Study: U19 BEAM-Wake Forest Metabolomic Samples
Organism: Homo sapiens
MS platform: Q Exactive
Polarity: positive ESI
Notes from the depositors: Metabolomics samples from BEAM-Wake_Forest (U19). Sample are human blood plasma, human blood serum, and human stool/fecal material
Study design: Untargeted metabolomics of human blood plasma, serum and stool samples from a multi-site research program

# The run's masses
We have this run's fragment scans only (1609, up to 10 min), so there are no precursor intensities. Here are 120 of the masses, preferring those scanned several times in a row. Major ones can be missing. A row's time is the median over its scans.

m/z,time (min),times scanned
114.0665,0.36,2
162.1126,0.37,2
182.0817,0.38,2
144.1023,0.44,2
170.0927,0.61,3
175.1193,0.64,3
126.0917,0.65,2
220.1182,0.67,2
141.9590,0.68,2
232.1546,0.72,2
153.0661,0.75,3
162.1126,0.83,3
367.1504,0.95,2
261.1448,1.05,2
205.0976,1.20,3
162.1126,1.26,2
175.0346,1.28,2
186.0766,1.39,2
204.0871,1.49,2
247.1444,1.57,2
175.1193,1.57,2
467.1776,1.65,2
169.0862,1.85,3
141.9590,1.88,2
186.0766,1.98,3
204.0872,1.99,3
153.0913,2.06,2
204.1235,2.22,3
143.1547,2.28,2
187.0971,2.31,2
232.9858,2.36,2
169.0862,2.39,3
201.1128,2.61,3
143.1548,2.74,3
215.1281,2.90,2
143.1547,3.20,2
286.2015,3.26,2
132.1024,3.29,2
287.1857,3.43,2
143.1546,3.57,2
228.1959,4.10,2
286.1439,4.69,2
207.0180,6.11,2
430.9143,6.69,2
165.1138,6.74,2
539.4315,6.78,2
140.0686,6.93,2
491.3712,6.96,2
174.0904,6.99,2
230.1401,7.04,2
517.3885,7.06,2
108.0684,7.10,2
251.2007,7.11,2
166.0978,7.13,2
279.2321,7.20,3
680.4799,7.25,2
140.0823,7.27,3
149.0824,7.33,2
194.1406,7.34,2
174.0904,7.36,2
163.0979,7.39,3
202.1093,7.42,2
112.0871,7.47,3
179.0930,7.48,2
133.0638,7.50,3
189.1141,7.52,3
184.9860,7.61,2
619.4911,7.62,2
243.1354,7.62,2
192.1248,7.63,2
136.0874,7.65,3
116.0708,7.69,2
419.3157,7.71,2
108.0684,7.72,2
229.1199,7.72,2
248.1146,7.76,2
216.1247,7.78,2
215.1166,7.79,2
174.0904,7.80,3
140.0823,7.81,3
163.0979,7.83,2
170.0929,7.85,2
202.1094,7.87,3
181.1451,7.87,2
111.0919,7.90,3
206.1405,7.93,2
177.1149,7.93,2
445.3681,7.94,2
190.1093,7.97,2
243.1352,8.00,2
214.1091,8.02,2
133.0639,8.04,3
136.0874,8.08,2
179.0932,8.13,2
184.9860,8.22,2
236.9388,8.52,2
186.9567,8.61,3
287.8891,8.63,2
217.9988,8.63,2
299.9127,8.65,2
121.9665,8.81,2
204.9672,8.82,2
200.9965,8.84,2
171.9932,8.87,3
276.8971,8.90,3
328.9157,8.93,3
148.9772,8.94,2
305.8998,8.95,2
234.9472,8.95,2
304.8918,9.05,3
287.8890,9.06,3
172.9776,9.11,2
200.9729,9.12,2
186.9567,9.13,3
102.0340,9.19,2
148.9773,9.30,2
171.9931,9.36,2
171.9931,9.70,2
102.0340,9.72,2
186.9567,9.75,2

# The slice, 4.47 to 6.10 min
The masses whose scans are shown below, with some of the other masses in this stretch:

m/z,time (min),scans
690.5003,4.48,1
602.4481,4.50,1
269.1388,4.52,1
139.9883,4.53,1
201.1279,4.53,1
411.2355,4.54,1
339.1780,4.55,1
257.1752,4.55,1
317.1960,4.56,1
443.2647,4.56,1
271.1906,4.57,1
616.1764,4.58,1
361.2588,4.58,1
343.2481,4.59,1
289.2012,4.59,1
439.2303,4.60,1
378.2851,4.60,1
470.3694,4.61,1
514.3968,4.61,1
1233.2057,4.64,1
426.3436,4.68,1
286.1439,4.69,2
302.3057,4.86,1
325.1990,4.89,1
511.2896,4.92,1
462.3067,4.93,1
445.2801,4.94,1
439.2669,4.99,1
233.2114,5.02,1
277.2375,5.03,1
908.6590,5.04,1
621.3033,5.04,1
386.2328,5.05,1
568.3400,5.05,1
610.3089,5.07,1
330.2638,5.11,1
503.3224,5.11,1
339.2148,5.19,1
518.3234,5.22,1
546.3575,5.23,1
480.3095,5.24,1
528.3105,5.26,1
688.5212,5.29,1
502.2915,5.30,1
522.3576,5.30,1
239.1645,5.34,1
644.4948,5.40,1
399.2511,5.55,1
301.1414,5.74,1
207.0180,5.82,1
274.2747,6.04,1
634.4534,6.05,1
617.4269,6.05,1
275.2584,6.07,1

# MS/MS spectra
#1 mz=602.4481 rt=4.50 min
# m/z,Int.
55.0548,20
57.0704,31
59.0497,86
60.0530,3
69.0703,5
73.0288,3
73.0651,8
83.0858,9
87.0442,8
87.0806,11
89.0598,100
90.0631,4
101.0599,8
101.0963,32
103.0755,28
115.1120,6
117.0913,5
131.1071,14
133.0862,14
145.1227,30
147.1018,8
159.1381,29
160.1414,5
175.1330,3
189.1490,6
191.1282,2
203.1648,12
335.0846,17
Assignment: Tentatively CCCCCOCCOCCOCCOCCOCCOCCOCCOCCOCCOCCOCCCC or a related isomer (C29H60O11, [M+NH4]+). (p = 0.52). Likely class: Organooxygen compounds.
Fragment ions: 55.0548: C4H7+; 57.0704: C4H9+; 59.0497: C3H7O+; 69.0703: C5H9+; 73.0651: C4H9O+; 83.0858: C6H11+; 87.0442: C4H7O2+; 87.0806: C5H11O+; 89.0598: C4H9O2+; 101.0599: C5H9O2+; 101.0963: C6H13O+; 103.0755: C5H11O2+; 115.1120: C7H15O+; 117.0913: C6H13O2+; 131.1071: C7H15O2+; 133.0862: C6H13O3+; 145.1227: C8H17O2+; 147.1018: C7H15O3+; 159.1381: C9H19O2+; 189.1490: C10H21O3+; 203.1648: C11H23O3+

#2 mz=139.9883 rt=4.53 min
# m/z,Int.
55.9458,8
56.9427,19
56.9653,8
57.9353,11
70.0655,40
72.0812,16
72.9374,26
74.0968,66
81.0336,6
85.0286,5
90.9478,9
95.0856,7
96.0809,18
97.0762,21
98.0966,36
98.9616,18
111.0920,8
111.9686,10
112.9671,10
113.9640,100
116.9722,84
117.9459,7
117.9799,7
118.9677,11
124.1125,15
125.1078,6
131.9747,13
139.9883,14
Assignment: Reads as inorganic or metal-containing ion. This scan alone may not settle the call. (p = 0.78)

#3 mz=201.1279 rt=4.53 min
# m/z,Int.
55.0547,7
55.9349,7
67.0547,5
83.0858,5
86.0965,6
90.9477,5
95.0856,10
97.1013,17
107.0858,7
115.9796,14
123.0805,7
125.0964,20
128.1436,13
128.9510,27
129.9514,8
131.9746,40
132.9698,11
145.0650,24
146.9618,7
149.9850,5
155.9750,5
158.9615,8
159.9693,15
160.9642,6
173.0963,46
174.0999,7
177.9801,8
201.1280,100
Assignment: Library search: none. No confident formula. Mass differences fit C2H4 to 173.0963, C4H8 to 145.0650, C6H6 to 123.0805. Small ions: 128.1436 C8H18N+, 123.0805 C8H11O+, 107.0858 C8H11+, 95.0856 C7H11+, 83.0858 C6H11+, 67.0547 C5H7+, 55.0547 C4H7+.

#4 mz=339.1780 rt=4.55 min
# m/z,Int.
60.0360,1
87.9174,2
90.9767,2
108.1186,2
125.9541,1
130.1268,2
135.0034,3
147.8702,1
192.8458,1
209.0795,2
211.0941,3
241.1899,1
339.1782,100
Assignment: Tentative composition C16H28NaO6+.

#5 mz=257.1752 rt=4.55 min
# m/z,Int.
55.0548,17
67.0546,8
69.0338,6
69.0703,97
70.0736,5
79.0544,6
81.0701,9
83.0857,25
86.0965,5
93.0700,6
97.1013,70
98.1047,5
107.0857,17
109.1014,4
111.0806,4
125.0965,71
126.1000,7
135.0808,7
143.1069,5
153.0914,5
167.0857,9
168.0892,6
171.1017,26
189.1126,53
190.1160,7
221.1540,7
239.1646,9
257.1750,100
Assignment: Ion formula C14H25O4+; adduct and structure open. (p = 1.00).
Fragment ions: 55.0548: C4H7+; 67.0546: C5H7+; 69.0338: C4H5O+; 69.0703: C5H9+; 79.0544: C6H7+; 81.0701: C6H9+; 83.0857: C6H11+; 93.0700: C7H9+; 97.1013: C7H13+; 107.0857: C8H11+; 111.0806: C7H11O+; 125.0965: C8H13O+; 135.0808: C9H11O+; 143.1069: C8H15O2+; 153.0914: C9H13O2+; 171.1017: C9H15O3+ (loss of C5H10O); 189.1126: C9H17O4+ (loss of C5H8); 221.1540: C14H21O2+ (loss of 2 H2O); 239.1646: C14H23O3+ (loss of H2O); 257.1750: C14H25O4+ (precursor)

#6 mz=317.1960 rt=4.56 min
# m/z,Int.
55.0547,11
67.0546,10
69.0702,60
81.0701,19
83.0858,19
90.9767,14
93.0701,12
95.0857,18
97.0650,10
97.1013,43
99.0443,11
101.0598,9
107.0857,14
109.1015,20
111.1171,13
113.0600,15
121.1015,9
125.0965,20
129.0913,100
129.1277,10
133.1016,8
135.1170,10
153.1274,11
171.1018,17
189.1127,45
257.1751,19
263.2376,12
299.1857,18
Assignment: Likely formula C16H28O6 ([M+H]+, ion C16H29O6+). (p = 0.93).
Fragment ions: 55.0547: C4H7+; 67.0546: C5H7+; 69.0702: C5H9+; 81.0701: C6H9+; 83.0858: C6H11+; 93.0701: C7H9+; 95.0857: C7H11+; 97.0650: C6H9O+; 97.1013: C7H13+; 99.0443: C5H7O2+; 101.0598: C5H9O2+; 107.0857: C8H11+; 109.1015: C8H13+; 111.1171: C8H15+; 113.0600: C6H9O2+; 121.1015: C9H13+; 125.0965: C8H13O+; 129.0913: C7H13O2+; 129.1277: C8H17O+; 133.1016: C10H13+; 135.1170: C10H15+; 153.1274: C10H17O+; 171.1018: C9H15O3+; 189.1127: C9H17O4+; 257.1751: C14H25O4+ (loss of C2H4O2); 299.1857: C16H27O5+ (loss of H2O)

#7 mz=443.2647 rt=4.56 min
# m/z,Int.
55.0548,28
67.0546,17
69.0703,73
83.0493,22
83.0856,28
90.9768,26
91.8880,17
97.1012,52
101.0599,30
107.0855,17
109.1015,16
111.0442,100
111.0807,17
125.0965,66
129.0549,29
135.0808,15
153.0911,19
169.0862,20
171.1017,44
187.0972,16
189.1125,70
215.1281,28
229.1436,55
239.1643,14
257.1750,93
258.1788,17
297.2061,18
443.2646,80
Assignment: Likely formula C23H38O8 ([M+H]+, ion C23H39O8+). (p = 0.90).
Fragment ions: 55.0548: C4H7+; 67.0546: C5H7+; 69.0703: C5H9+; 83.0493: C5H7O+; 83.0856: C6H11+; 97.1012: C7H13+; 101.0599: C5H9O2+; 107.0855: C8H11+; 109.1015: C8H13+; 111.0442: C6H7O2+; 111.0807: C7H11O+; 125.0965: C8H13O+; 129.0549: C6H9O3+; 135.0808: C9H11O+; 153.0911: C9H13O2+; 169.0862: C9H13O3+; 171.1017: C9H15O3+; 187.0972: C9H15O4+; 189.1125: C9H17O4+; 215.1281: C11H19O4+; 229.1436: C12H21O4+; 239.1643: C14H23O3+; 257.1750: C14H25O4+; 297.2061: C17H29O4+; 443.2646: C23H39O8+ (precursor)

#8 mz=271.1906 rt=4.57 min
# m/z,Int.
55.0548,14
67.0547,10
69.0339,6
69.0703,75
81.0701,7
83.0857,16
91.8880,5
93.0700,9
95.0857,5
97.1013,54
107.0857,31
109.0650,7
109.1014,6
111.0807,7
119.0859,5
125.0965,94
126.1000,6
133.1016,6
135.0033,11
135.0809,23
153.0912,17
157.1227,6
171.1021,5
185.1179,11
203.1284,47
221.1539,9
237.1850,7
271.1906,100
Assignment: Ion formula C15H27O4+; adduct and structure open. (p = 0.98).
Fragment ions: 55.0548: C4H7+; 67.0547: C5H7+; 69.0339: C4H5O+; 69.0703: C5H9+; 81.0701: C6H9+; 83.0857: C6H11+; 93.0700: C7H9+; 95.0857: C7H11+; 97.1013: C7H13+; 107.0857: C8H11+; 109.0650: C7H9O+; 109.1014: C8H13+; 111.0807: C7H11O+; 119.0859: C9H11+; 125.0965: C8H13O+; 133.1016: C10H13+; 135.0809: C9H11O+; 153.0912: C9H13O2+; 157.1227: C9H17O2+; 171.1021: C9H15O3+; 185.1179: C10H17O3+ (loss of C5H10O); 203.1284: C10H19O4+ (loss of C5H8); 221.1539: C14H21O2+; 271.1906: C15H27O4+ (precursor)

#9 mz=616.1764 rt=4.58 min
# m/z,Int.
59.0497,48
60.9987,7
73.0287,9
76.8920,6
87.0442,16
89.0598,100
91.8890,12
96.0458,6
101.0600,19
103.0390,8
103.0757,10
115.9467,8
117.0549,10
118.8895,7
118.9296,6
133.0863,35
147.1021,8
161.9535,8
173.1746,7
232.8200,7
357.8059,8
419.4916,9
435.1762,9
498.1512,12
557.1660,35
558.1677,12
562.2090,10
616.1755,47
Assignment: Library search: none. No confident formula. Small ions: 147.1021 C7H15O3+, 133.0863 C6H13O3+, 117.0549 C5H9O3+, 103.0757 C5H11O2+, 103.0390 C4H7O3+, 101.0600 C5H9O2+, 89.0598 C4H9O2+, 87.0442 C4H7O2+, 73.0287 C3H5O2+, 59.0497 C3H7O+. Commonly read as 133.0863 (polyethylene glycol unit), 89.0598 (polyethylene glycol unit), though other structures fit.

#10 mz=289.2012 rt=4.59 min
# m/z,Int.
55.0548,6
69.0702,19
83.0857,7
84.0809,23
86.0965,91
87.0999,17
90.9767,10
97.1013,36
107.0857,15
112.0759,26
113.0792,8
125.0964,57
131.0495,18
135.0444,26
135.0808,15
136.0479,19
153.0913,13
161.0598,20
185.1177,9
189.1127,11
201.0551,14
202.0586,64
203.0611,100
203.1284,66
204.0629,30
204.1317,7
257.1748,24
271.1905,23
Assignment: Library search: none. No confident formula. Mass differences fit H2O to 271.1905, CH4O to 257.1748. Small ions: 125.0964 C8H13O+, 112.0759 C6H10NO+, 97.1013 C7H13+, 86.0965 C5H12N+, 84.0809 C5H10N+, 83.0857 C6H11+, 69.0702 C5H9+, 55.0548 C4H7+. Commonly read as 86.0965 (leucine or isoleucine immonium), 84.0809 (lysine or pipecolate immonium), though other structures fit.

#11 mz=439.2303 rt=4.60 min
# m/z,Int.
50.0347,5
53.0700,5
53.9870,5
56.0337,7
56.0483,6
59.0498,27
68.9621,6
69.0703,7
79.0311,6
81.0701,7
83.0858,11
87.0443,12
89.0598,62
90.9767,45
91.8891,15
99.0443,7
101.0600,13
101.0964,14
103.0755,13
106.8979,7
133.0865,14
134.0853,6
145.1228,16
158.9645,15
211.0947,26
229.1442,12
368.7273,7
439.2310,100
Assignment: Likely formula C21H36O8 ([M+Na]+, ion C21H36NaO8+). This scan alone may not settle the call. (p = 0.90).
Fragment ions: 59.0498: C3H7O+; 69.0703: C5H9+; 81.0701: C6H9+; 83.0858: C6H11+; 87.0443: C4H7O2+; 89.0598: C4H9O2+; 99.0443: C5H7O2+; 101.0600: C5H9O2+; 101.0964: C6H13O+; 103.0755: C5H11O2+; 133.0865: C6H13O3+; 145.1228: C8H17O2+; 211.0947: C9H16NaO4+; 229.1442: C12H21O4+; 439.2310: C21H36NaO8+ (precursor)
Ranked candidates for C21H36O8 [M+Na]+: 9-[2-(8-carboxyoctanoyloxy)propoxy]-9-oxononanoic acid, CC(COC(=O)CCCCCCCC(=O)O)OC(=O)CCCCCCCC(=O)O, p=0.45; none of these, p=0.55

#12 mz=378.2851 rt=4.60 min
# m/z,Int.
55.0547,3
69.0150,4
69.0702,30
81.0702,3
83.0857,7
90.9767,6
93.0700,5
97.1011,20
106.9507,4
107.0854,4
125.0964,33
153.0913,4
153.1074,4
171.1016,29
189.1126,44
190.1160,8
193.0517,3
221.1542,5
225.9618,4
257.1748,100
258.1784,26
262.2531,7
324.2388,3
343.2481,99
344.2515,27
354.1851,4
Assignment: Likely formula C19H36O6 ([M+NH4]+, ion C19H40NO6+). (p = 0.99).
Fragment ions: 69.0702: C5H9+; 83.0857: C6H11+; 93.0700: C7H9+; 97.1011: C7H13+; 107.0854: C8H11+; 125.0964: C8H13O+; 171.1016: C9H15O3+; 189.1126: C9H17O4+; 262.2531: C18H32N+; 343.2481: C19H35O5+ (loss of H2O + NH3)
Ranked candidates for C19H36O6 [M+NH4]+: CC(C)(CO)COC(=O)CCCCCCCC(=O)OCC(C)(C)CO (in silico), p=0.19; bis(5-hydroxypentyl) nonanedioate, O=C(CCCCCCCC(=O)OCCCCCO)OCCCCCO, p=0.04; none of these, p=0.77

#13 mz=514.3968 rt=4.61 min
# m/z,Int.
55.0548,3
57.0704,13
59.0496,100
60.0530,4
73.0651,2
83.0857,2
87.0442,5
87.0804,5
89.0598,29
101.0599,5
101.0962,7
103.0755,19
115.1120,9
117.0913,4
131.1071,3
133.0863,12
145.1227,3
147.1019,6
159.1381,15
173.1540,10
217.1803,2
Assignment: Tentative composition C25H56NO9+. (p = 0.58).
Fragment ions: 57.0704: C4H9+; 59.0496: C3H7O+; 87.0442: C4H7O2+; 87.0804: C5H11O+; 89.0598: C4H9O2+; 101.0599: C5H9O2+; 101.0962: C6H13O+; 103.0755: C5H11O2+; 115.1120: C7H15O+; 133.0863: C6H13O3+; 147.1019: C7H15O3+; 159.1381: C9H19O2+; 173.1540: C10H21O2+

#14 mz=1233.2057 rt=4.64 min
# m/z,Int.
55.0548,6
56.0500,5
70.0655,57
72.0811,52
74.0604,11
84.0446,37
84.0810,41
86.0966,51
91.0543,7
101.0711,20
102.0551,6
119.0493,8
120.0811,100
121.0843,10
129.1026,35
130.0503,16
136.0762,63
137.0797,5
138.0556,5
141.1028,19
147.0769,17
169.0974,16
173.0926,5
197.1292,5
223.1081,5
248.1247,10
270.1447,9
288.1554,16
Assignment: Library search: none. No confident formula. Small ions: 169.0974 C8H13N2O2+, 147.0769 C5H11N2O3+, 141.1028 C7H13N2O+, 138.0556 C7H8NO2+, 136.0762 C8H10NO+, 130.0503 C5H8NO3+, 129.1026 C6H13N2O+, 120.0811 C8H10N+, 102.0551 C4H8NO2+, 101.0711 C4H9N2O+, 91.0543 C7H7+, 86.0966 C5H12N+, 84.0810 C5H10N+, 84.0446 C4H6NO+, 74.0604 C3H8NO+, 72.0811 C4H10N+, 70.0655 C4H8N+, 56.0500 C3H6N+, 55.0548 C4H7+. Commonly read as 136.0762 (tyrosine immonium), 120.0811 (phenylalanine immonium), 86.0966 (leucine or isoleucine immonium), though other structures fit.

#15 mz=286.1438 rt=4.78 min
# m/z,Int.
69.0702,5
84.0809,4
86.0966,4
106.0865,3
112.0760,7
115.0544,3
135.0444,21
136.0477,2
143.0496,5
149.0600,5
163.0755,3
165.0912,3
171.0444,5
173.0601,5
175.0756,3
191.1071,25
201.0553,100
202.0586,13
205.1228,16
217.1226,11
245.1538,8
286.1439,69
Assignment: C17H19NO3, [M+H]+: Piperine or an isomer (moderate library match). O=C(C=CC=Cc1ccc2c(c1)OCO2)N1CCCCC1. (Alkaloids and derivatives).
Fragment ions: 69.0702: C5H9+; 84.0809: C5H10N+; 86.0966: C5H12N+; 112.0760: C6H10NO+; 115.0544: C9H7+; 135.0444: C8H7O2+; 143.0496: C10H7O+; 171.0444: C11H7O2+; 173.0601: C11H9O2+; 201.0553: C12H9O3+ (loss of C5H11N); 286.1439: C17H20NO3+ (precursor)

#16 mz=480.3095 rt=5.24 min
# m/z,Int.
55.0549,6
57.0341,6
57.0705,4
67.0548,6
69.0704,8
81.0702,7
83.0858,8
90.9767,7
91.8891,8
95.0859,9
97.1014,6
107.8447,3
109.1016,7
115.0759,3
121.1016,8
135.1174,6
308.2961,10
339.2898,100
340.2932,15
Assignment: Level 3: LPE 18:1 | C23H46NO7P | [M+H]+.
Fragment ions: 55.0549: C4H7+; 57.0341: C3H5O+; 67.0548: C5H7+; 69.0704: C5H9+; 81.0702: C6H9+; 83.0858: C6H11+; 95.0859: C7H11+; 97.1014: C7H13+; 109.1016: C8H13+; 121.1016: C9H13+; 135.1174: C10H15+; 308.2961: C20H38NO+; 339.2898: C21H39O3+

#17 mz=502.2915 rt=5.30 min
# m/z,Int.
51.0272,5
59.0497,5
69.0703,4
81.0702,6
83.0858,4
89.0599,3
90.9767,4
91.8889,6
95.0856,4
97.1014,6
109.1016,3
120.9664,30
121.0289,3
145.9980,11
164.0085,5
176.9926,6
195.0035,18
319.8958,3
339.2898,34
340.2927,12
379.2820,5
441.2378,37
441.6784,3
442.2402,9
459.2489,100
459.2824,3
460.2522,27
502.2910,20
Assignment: Comes out with scan 16, and together they fit one molecule, C23H46NO7P, as [M+H]+ there and [M+Na]+ here. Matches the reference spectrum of LPE 18:1: C23H46NO7P, ion [M+Na]+. Double-bond position and branching are not determined. (lysophosphatidylethanolamine).
Fragment ions: 81.0702: C6H9+; 83.0858: C6H11+; 89.0599: C4H9O2+; 95.0856: C7H11+; 97.1014: C7H13+; 109.1016: C8H13+; 145.9980: C2H6NNaO3P+; 164.0085: C2H8NNaO4P+; 176.9926: C3H7NaO5P+; 195.0035: C3H9NaO6P+; 339.2898: C21H39O3+; 379.2820: C21H40NaO4+; 441.2378: C21H39NaO6P+ (loss of C2H7NO); 459.2489: C21H41NaO7P+ (loss of C2H5N); 502.2910: C23H46NNaO7P+ (precursor)

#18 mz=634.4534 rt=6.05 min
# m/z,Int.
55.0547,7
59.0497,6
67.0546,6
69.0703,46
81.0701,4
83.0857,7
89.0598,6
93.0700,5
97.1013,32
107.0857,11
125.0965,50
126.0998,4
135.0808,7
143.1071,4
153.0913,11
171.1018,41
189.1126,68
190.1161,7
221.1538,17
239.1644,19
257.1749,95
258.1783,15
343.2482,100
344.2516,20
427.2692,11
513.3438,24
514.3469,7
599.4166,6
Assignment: Likely formula C33H60O10 ([M+NH4]+, ion C33H64NO10+). (p = 0.94).
Fragment ions: 55.0547: C4H7+; 59.0497: C3H7O+; 67.0546: C5H7+; 69.0703: C5H9+; 81.0701: C6H9+; 83.0857: C6H11+; 89.0598: C4H9O2+; 93.0700: C7H9+; 97.1013: C7H13+; 107.0857: C8H11+; 125.0965: C8H13O+; 135.0808: C9H11O+; 143.1071: C8H15O2+; 153.0913: C9H13O2+; 171.1018: C9H15O3+; 189.1126: C9H17O4+; 221.1538: C14H21O2+; 239.1644: C14H23O3+; 257.1749: C14H25O4+; 343.2482: C19H35O5+; 599.4166: C33H59O9+ (loss of H2O + NH3)

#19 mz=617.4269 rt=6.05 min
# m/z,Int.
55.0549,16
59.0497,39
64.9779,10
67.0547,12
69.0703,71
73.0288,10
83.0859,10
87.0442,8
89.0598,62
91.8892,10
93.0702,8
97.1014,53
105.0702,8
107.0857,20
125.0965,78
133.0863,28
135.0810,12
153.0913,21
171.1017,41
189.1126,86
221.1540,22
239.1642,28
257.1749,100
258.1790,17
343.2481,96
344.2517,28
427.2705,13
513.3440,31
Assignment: Comes out with scan 18, and the two masses fit one molecule, C33H60O10, as [M+NH4]+ there and [M+H]+ here. So this ion is probably C33H61O10+.
Fragment ions: 55.0549: C4H7+; 59.0497: C3H7O+; 67.0547: C5H7+; 69.0703: C5H9+; 73.0288: C3H5O2+; 83.0859: C6H11+; 87.0442: C4H7O2+; 89.0598: C4H9O2+; 93.0702: C7H9+; 97.1014: C7H13+; 105.0702: C8H9+; 107.0857: C8H11+; 125.0965: C8H13O+; 133.0863: C6H13O3+; 135.0810: C9H11O+; 153.0913: C9H13O2+; 171.1017: C9H15O3+; 189.1126: C9H17O4+; 221.1540: C14H21O2+; 239.1642: C14H23O3+; 257.1749: C14H25O4+; 343.2481: C19H35O5+; 427.2705: C23H39O7+; 513.3440: C28H49O8+

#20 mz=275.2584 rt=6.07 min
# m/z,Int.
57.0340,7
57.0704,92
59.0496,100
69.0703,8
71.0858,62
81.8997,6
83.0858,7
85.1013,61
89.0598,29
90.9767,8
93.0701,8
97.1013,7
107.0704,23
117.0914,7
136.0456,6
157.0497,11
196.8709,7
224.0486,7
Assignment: Likely formula C16H34O3 ([M+H]+, ion C16H35O3+). (p = 0.95).
Fragment ions: 57.0340: C3H5O+; 57.0704: C4H9+; 59.0496: C3H7O+; 69.0703: C5H9+; 71.0858: C5H11+; 83.0858: C6H11+; 85.1013: C6H13+; 93.0701: C7H9+; 97.1013: C7H13+; 107.0704: C4H11O3+; 117.0914: C6H13O2+
Ranked candidates for C16H34O3 [M+H]+: 1-(1-decoxypropan-2-yloxy)propan-2-ol, CCCCCCCCCCOCC(C)OCC(C)O, p=0.11; CC(C)CCCC(C)CCOCC(C)OCC(C)O (in silico), p=0.08; none of these, p=0.81

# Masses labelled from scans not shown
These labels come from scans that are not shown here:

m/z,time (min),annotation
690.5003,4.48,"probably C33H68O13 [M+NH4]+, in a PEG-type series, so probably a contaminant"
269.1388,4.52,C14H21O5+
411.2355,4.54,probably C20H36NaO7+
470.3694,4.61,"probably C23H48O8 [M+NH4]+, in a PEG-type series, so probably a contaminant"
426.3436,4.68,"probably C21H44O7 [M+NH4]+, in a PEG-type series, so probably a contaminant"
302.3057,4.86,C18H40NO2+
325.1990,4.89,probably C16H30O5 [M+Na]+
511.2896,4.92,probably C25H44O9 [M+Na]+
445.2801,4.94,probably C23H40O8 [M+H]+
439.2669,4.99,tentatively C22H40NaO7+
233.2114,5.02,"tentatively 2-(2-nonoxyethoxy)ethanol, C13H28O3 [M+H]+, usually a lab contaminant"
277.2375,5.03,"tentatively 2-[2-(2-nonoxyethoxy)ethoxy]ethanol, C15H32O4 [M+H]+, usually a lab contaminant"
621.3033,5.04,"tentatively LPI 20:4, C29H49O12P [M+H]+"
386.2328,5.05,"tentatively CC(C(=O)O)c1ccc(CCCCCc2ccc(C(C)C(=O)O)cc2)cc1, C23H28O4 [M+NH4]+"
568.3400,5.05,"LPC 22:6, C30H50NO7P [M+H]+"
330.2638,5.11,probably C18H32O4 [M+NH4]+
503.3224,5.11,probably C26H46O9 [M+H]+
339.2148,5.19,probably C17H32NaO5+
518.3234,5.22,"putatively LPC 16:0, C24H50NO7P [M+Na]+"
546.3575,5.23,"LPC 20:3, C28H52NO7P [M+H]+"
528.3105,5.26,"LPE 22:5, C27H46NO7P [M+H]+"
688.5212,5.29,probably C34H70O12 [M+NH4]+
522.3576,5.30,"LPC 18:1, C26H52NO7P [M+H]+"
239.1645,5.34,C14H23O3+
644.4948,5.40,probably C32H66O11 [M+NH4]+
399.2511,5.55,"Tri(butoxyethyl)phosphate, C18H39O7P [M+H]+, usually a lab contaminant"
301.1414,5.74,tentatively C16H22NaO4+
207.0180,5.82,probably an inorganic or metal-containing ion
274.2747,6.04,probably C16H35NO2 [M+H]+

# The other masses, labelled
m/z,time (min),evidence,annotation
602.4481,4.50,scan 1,"tentatively CCCCCOCCOCCOCCOCCOCCOCCOCCOCCOCCOCCOCCCC or an isomer, C29H60O11 [M+NH4]+, usually a lab contaminant"
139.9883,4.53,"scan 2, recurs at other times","probably an inorganic or metal-containing ion (perhaps background, or a peak's tail)"
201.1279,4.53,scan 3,no label
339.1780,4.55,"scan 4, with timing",probably [M+Na]+ of the molecule that gives 317.1960 (C16H28O6)
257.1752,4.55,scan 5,C14H25O4+
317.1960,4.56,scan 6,probably C16H28O6 [M+H]+
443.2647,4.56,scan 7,probably C23H38O8 [M+H]+
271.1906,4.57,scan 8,C15H27O4+
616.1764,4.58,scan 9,no label
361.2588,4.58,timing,probably [M+H]+ of the molecule that gives 378.2851 (C19H36O6)
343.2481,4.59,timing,probably [M+H-H2O]+ of the molecule that gives 378.2851 (C19H36O6)
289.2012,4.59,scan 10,no label
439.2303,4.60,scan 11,probably C21H36O8 [M+Na]+
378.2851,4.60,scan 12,probably C19H36O6 [M+NH4]+
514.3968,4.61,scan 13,"tentatively C25H56NO9+, in a PEG-type series, so probably a contaminant"
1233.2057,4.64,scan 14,no label
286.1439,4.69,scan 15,"tentatively Piperine or an isomer, C17H19NO3 [M+H]+"
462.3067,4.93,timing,probably [M+NH4]+ of the molecule that gives 445.2801 (C23H40O8)
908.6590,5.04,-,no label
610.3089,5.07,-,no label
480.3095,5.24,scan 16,"LPE 18:1, C23H46NO7P [M+H]+"
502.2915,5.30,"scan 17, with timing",probably [M+Na]+ of the molecule that gives 480.3095 (LPE 18:1)
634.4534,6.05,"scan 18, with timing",probably [M+NH4]+ of the molecule that gives 617.4269 (C33H60O10)
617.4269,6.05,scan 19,probably C33H60O10 [M+H]+
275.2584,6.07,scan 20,probably C16H34O3 [M+H]+

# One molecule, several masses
- At 4.56 min, 2 masses probably come from one molecule, C16H28O6: 317.1960 [M+H]+ and 339.1780 [M+Na]+.
- At 4.60 min, 3 masses probably come from one molecule, C19H36O6: 378.2851 [M+NH4]+, 361.2588 [M+H]+ and 343.2481 [M+H-H2O]+.
- At 4.94 min, 2 masses probably come from one molecule, C23H40O8: 445.2801 [M+H]+ and 462.3067 [M+NH4]+.
- At 5.24 min, 2 masses probably come from one molecule, LPE 18:1 (C23H46NO7P): 480.3095 [M+H]+ and 502.2915 [M+Na]+.
- At 6.05 min, 2 masses probably come from one molecule, C33H60O10: 617.4269 [M+H]+ and 634.4534 [M+NH4]+.